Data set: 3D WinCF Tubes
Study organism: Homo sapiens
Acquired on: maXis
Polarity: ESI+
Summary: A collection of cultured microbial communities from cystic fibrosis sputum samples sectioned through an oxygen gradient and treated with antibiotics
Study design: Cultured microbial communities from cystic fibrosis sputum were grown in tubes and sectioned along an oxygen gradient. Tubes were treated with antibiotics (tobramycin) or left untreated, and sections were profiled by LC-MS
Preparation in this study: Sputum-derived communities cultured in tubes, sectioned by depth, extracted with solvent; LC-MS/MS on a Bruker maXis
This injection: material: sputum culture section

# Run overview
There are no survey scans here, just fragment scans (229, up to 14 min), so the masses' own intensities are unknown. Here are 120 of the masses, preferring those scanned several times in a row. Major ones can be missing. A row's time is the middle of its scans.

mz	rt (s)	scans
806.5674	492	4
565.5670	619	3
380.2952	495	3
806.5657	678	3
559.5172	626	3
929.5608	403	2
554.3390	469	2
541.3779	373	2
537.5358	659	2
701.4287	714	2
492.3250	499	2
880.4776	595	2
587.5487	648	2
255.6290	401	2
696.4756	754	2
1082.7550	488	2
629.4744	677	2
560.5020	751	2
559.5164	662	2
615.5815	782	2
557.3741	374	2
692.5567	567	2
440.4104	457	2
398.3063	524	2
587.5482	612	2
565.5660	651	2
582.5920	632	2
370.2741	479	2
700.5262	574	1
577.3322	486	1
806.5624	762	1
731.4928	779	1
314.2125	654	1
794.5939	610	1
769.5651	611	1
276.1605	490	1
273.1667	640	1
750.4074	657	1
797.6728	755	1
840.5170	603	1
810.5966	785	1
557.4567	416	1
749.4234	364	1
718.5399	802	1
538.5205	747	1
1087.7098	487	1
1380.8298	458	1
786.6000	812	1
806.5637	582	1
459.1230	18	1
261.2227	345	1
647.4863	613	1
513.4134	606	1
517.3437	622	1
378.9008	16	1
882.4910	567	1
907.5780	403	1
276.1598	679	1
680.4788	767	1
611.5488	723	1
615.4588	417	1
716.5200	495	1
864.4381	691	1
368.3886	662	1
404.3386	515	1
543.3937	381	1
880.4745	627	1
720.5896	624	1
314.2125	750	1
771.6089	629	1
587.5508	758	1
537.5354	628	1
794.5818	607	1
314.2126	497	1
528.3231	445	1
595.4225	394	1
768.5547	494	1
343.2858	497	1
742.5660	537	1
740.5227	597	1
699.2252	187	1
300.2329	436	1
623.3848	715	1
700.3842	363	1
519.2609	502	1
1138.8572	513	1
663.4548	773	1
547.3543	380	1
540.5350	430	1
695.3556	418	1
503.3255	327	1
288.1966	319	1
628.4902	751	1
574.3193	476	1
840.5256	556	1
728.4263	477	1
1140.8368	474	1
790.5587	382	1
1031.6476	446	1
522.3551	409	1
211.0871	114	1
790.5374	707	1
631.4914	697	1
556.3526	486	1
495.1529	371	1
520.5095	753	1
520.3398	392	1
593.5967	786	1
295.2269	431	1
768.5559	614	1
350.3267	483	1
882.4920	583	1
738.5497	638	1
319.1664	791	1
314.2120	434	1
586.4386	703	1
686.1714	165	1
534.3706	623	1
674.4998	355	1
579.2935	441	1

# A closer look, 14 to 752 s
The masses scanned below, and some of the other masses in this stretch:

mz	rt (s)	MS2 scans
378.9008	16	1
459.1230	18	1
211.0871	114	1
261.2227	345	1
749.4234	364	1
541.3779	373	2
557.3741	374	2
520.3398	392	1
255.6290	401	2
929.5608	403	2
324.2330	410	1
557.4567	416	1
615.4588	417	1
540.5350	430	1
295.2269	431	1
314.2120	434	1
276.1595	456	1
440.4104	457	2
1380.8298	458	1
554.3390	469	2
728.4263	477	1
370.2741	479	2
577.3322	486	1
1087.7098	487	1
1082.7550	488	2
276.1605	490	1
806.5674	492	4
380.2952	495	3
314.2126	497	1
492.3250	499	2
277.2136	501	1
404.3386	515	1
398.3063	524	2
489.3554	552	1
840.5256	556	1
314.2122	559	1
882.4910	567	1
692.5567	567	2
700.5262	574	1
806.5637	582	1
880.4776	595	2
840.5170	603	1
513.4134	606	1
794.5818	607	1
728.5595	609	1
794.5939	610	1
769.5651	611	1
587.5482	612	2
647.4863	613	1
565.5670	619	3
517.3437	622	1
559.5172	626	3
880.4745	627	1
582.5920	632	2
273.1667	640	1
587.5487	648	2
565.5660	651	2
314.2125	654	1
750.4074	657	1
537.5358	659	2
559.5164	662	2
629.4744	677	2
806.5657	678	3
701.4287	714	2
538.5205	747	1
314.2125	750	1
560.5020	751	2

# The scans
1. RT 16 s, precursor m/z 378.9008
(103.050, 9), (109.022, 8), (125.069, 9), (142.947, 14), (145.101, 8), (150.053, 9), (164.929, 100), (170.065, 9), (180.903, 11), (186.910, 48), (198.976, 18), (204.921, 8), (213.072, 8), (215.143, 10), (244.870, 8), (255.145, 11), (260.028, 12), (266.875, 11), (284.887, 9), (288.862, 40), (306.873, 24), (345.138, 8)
Low-mass fragments fit 145.101 C11H13+. No formula scored well. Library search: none.

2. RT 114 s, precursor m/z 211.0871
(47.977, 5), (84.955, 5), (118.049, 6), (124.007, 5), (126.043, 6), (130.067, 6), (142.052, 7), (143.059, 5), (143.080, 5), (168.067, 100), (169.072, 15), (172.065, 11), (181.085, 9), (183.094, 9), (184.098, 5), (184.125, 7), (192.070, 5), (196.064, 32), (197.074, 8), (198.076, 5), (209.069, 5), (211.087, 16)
Likely formula C13H10N2O ([M+H]+, ion C13H11N2O+). Confidence 0.94.
Peaks:
  143.059 C9H7N2+ (C4H4O lost)
  211.087 C13H11N2O+ (precursor)
Candidates, with the chance of each:
  Pyocyanin, C[n+]1c2ccccc2nc2c([O-])cccc21 as [M+H]+ 0.08
  C[n+]1c2ccccc2nc2cc(O)ccc21 as [M]+ 0.06
  other 0.86

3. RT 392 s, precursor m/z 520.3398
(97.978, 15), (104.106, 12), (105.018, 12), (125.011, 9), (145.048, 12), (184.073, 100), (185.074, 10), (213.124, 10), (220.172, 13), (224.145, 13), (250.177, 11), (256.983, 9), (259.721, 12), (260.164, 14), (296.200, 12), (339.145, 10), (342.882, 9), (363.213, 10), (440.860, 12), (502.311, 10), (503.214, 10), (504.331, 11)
Fragments are those of a lysophosphatidylcholine. Mass fits LPC 18:2, C26H50NO7P, as [M+H]+.
Peaks:
  104.106 C5H14NO+
  105.018 C3H5O4+
  145.048 C6H9O4+
  213.124 C8H22O4P+
  250.177 C15H24NO2+
  260.164 C16H22NO2+
  296.200 C13H31NO4P+

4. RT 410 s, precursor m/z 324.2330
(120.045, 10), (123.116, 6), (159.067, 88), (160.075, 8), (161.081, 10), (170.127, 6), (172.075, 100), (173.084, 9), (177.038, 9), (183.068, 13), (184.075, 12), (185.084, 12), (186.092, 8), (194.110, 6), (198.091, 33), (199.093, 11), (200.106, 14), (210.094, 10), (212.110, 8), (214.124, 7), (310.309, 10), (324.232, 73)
The ion is C22H30NO+. Confidence 1.00.
Peaks:
  120.045 C7H6NO+
  123.116 C9H15+
  160.075 C10H10NO+
  172.075 C11H10NO+
  186.092 C12H12NO+
  198.091 C13H12NO+
  200.106 C13H14NO+
  324.232 C22H30NO+ (precursor)

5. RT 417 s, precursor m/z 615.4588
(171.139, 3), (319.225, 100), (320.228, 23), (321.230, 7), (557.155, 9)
The ion is C36H64NaO6+. Confidence 0.96.

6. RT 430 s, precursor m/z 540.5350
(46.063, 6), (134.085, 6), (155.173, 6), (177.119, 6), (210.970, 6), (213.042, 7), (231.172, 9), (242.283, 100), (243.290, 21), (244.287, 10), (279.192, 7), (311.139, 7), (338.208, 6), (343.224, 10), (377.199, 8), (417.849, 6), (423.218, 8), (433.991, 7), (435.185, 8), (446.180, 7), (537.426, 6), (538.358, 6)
Tentative composition C34H70NO3+. Confidence 0.72.
Peaks:
  242.283 C16H36N+

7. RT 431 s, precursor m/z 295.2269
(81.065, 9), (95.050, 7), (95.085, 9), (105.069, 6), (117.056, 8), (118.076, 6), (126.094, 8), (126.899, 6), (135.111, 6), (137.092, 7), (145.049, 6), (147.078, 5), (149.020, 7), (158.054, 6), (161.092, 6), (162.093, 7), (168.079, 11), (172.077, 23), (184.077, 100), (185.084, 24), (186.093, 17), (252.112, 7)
Low-mass fragments fit 95.085 C7H11+. No formula scored well. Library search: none.

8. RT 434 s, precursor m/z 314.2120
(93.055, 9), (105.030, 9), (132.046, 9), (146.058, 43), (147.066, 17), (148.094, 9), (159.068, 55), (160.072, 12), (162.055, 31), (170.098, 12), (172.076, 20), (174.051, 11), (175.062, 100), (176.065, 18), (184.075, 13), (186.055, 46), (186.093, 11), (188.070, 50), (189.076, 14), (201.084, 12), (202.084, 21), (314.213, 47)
Likely formula C20H27NO2 ([M+H]+, ion C20H28NO2+). Confidence 0.84.
Peaks:
  162.055 C9H8NO2+
  172.076 C11H10NO+
  186.055 C11H8NO2+
  188.070 C11H10NO2+
  202.084 C12H12NO2+
  314.213 C20H28NO2+ (precursor)
Candidates for C20H27NO2 [M+H]+, with the chance of each:
  1-hydroxy-2-[(Z)-undec-4-enyl]quinolin-4-one, CCCCCCC=CCCCc1cc(=O)c2ccccc2n1O 0.38
  2-((Z)-undec-4'-enyl)-4-hydroxyquinoline N-oxide, CCCCCCC=CCCCc1cc(O)c2ccccc2[n+]1[O-] 0.05
  1-methoxy-3-methyl-2-[(E)-non-2-enyl]quinolin-4-one, CCCCCCC=CCc1c(C)c(=O)c2ccccc2n1OC 0.05
  other 0.52

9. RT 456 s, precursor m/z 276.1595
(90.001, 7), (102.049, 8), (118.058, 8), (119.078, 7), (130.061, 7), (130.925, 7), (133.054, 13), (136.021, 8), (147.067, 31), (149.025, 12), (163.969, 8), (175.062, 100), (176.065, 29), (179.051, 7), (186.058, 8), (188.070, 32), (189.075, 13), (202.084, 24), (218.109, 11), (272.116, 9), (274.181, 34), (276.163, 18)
Likely formula C16H21NO3 ([M+H]+, ion C16H22NO3+). Confidence 0.96.
Peaks:
  188.070 C11H10NO2+ (C5H12O lost)
  202.084 C12H12NO2+ (C4H10O lost)

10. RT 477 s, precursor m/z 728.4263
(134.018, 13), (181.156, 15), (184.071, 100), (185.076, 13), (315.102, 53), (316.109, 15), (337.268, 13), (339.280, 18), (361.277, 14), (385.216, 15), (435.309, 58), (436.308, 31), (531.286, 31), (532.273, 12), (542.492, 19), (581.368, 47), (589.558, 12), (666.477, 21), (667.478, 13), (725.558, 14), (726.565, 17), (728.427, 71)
Precursor ion composition C41H63NO8P+; no structure assigned.
Peaks:
  315.102 C21H15O3+
  385.216 C27H29O2+
  435.309 C26H43O5+
  531.286 C30H44O6P+
  728.427 C41H63NO8P+ (precursor)

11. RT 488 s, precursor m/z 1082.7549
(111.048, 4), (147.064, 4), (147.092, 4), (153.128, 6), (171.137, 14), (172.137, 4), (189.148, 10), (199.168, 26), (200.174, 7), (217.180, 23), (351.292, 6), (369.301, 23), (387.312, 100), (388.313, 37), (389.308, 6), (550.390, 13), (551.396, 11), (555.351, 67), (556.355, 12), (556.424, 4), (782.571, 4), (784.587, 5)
Tentative composition C56H108NO18+. Another ion of the same compound would help confirm this. Confidence 0.82.
Peaks:
  153.128 C10H17O+
  171.137 C10H19O2+
  189.148 C10H21O3+
  199.168 C12H23O2+
  217.180 C12H25O3+
  784.587 C44H82NO10+

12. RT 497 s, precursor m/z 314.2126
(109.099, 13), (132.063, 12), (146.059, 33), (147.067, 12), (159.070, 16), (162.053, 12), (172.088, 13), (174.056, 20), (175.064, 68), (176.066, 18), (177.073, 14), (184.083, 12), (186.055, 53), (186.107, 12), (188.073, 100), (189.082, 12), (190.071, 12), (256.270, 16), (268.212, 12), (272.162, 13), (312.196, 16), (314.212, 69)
Tentative composition C20H28NO2+. Some main peaks are unassigned, so the spectrum may be mixed.

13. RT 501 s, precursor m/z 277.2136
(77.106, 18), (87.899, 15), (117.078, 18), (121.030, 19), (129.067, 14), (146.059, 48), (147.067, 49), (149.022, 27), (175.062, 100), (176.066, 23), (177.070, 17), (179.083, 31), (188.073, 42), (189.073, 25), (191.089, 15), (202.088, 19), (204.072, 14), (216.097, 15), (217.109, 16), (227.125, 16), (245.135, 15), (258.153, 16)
No formula scored well. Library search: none.

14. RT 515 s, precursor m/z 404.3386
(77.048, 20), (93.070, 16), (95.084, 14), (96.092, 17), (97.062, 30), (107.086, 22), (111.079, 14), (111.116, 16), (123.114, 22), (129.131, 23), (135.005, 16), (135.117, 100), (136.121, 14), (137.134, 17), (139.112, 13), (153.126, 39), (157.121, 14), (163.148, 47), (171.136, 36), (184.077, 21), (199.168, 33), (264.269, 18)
Low-mass fragments fit 163.148 C12H19+, 135.117 C10H15+, 111.116 C8H15+, 107.086 C8H11+, 93.070 C7H9+. Candidate ion formulas, none certain: C22H46NO5+, score 0.26. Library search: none.

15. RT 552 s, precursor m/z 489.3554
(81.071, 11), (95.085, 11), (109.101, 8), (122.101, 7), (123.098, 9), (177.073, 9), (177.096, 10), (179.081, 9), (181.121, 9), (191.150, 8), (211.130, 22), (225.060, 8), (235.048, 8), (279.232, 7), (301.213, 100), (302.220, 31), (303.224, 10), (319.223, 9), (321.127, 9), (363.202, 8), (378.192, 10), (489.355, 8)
Tentative composition C30H49O5+. Confidence 0.60.
Peaks:
  81.071 C6H9+
  95.085 C7H11+
  109.101 C8H13+
  181.121 C11H17O2+
  211.130 C12H19O3+
  279.232 C18H31O2+
  301.213 C20H29O2+
  489.355 C30H49O5+ (precursor)

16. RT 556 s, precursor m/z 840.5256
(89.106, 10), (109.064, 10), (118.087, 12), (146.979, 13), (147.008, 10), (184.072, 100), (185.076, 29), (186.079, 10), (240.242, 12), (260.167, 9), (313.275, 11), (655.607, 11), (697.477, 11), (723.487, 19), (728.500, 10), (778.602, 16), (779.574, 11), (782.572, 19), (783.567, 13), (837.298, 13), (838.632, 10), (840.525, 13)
Low-mass fragments fit 118.087 C5H12NO2+. No formula scored well. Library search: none.

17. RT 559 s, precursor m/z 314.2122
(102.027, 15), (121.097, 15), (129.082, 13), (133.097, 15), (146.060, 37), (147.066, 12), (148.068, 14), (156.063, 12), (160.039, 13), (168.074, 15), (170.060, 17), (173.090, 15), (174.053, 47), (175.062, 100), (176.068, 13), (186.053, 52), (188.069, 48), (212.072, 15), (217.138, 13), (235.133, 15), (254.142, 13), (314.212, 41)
The ion is C20H28NO2+. Confidence 0.94.
Peaks:
  146.060 C9H8NO+
  160.039 C9H6NO2+
  170.060 C11H8NO+
  174.053 C10H8NO2+
  186.053 C11H8NO2+
  188.069 C11H10NO2+
  314.212 C20H28NO2+ (precursor)
Candidates for C20H27NO2 [M+H]+, with the chance of each:
  1-hydroxy-2-[(Z)-undec-4-enyl]quinolin-4-one, CCCCCCC=CCCCc1cc(=O)c2ccccc2n1O 0.10
  other 0.90

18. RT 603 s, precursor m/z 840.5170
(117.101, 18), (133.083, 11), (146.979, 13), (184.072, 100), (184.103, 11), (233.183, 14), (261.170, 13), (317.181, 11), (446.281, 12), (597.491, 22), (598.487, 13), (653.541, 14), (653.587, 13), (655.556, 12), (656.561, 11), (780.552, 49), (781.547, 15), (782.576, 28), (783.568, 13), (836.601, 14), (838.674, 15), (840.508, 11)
A weak lead: PC 40:10;O2, C48H76NO10P, [M+H-H2O]+.

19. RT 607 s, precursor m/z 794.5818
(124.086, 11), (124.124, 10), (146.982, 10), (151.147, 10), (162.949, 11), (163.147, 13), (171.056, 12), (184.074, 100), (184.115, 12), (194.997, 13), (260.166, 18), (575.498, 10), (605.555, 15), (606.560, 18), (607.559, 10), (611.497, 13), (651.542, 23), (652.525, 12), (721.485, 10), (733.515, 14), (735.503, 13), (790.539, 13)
Neutral losses: C3H9N to 735.503. Low-mass fragments fit 163.147 C12H19+. No formula scored well. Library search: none.

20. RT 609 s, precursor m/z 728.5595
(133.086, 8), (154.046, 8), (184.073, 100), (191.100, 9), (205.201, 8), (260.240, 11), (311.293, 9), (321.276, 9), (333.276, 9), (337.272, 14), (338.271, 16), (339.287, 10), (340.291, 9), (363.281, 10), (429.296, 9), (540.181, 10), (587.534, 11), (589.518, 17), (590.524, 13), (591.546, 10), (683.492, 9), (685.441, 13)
Tentative composition C41H79NO7P+. Confidence 0.58.
Peaks:
  311.293 C20H39O2+
  321.276 C21H37O2+
  333.276 C22H37O2+
  337.272 C21H37O3+
  339.287 C21H39O3+
  429.296 C20H46O7P+
  587.534 C39H71O3+
  589.518 C38H69O4+
  590.524 C34H73NO4P+
  591.546 C35H76O4P+

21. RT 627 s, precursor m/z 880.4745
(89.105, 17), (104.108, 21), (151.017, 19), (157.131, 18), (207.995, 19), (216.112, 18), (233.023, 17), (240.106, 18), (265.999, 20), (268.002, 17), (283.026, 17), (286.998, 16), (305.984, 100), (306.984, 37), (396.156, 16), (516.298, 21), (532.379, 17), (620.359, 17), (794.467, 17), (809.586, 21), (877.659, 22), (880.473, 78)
Neutral losses: C3H2O3 to 794.467. Low-mass fragments fit 104.108 C5H14NO+. Often a marker: 104.108 (choline); isomers are possible. No formula scored well. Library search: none.

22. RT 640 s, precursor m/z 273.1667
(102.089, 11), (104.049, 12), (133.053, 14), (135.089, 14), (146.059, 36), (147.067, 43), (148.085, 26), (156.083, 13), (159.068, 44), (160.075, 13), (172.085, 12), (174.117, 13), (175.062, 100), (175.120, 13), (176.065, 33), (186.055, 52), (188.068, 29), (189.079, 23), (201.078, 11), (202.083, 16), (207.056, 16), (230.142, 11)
Low-mass fragments fit 104.049 C7H6N+. No formula scored well. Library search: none.

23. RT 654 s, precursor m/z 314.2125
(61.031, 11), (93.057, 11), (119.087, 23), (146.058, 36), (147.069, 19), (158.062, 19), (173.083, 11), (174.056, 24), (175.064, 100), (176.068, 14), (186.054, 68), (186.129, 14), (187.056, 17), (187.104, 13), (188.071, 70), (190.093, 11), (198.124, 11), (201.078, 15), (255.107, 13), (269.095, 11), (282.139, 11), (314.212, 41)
Tentative composition C20H28NO2+. Confidence 0.85.
Peaks:
  146.058 C9H8NO+
  186.054 C11H8NO2+
  188.071 C11H10NO2+
  314.212 C20H28NO2+ (precursor)

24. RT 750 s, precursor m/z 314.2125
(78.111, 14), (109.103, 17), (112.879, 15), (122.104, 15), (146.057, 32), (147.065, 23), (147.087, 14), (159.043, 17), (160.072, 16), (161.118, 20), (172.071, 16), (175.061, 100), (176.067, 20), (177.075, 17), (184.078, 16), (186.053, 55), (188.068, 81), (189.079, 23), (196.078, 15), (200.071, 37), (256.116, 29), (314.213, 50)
Tentative composition C20H28NO2+.

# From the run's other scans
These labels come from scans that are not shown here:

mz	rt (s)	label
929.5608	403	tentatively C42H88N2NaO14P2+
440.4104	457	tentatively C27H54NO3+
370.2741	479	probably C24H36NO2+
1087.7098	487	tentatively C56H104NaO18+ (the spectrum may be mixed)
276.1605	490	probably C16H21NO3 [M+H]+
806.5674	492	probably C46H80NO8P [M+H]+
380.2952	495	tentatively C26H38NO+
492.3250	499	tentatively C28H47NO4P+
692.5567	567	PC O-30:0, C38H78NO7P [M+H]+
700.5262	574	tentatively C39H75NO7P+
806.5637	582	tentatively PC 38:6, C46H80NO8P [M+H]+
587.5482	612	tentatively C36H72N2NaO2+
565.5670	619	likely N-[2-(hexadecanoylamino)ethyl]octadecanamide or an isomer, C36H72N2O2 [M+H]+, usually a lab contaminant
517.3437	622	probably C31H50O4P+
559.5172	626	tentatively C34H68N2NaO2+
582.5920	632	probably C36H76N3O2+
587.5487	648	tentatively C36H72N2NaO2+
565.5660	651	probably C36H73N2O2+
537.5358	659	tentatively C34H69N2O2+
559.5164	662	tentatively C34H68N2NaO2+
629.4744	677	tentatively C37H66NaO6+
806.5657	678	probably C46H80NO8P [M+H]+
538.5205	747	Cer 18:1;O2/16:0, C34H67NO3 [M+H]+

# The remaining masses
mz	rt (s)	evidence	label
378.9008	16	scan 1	unknown
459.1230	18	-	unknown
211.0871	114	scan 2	probably C13H10N2O [M+H]+
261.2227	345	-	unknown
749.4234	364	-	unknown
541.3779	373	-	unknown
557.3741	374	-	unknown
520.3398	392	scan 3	LPC 18:2, C26H50NO7P [M+H]+
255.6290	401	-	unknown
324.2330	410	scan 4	C22H30NO+
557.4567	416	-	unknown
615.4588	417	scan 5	C36H64NaO6+
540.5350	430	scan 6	tentatively C34H70NO3+
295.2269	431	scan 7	unknown
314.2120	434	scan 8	probably C20H27NO2 [M+H]+
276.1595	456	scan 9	probably C16H21NO3 [M+H]+
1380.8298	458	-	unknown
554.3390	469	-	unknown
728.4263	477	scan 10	C41H63NO8P+
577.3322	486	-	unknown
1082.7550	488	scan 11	tentatively C56H108NO18+
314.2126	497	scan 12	tentatively C20H28NO2+ (the spectrum may be mixed)
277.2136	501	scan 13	unknown
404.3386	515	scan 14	unknown
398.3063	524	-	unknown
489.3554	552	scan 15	tentatively C30H49O5+
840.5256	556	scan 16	unknown
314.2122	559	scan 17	C20H28NO2+
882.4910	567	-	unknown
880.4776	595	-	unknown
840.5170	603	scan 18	tentatively PC 40:10;O2, C48H76NO10P [M+H-H2O]+
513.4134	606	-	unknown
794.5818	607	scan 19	unknown
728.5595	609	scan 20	tentatively C41H79NO7P+
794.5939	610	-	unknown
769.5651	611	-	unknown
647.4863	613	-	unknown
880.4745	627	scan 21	unknown
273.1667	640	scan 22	unknown
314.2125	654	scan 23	tentatively C20H28NO2+
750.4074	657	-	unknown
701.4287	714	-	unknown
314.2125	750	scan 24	tentatively C20H28NO2+
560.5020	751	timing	probably [M+Na]+ of the molecule that gives 538.5205 (Cer 18:1;O2/16:0)

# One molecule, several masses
- At 747 s, 2 masses probably come from one molecule, Cer 18:1;O2/16:0 (C34H67NO3): 538.5205 [M+H]+ and 560.5020 [M+Na]+.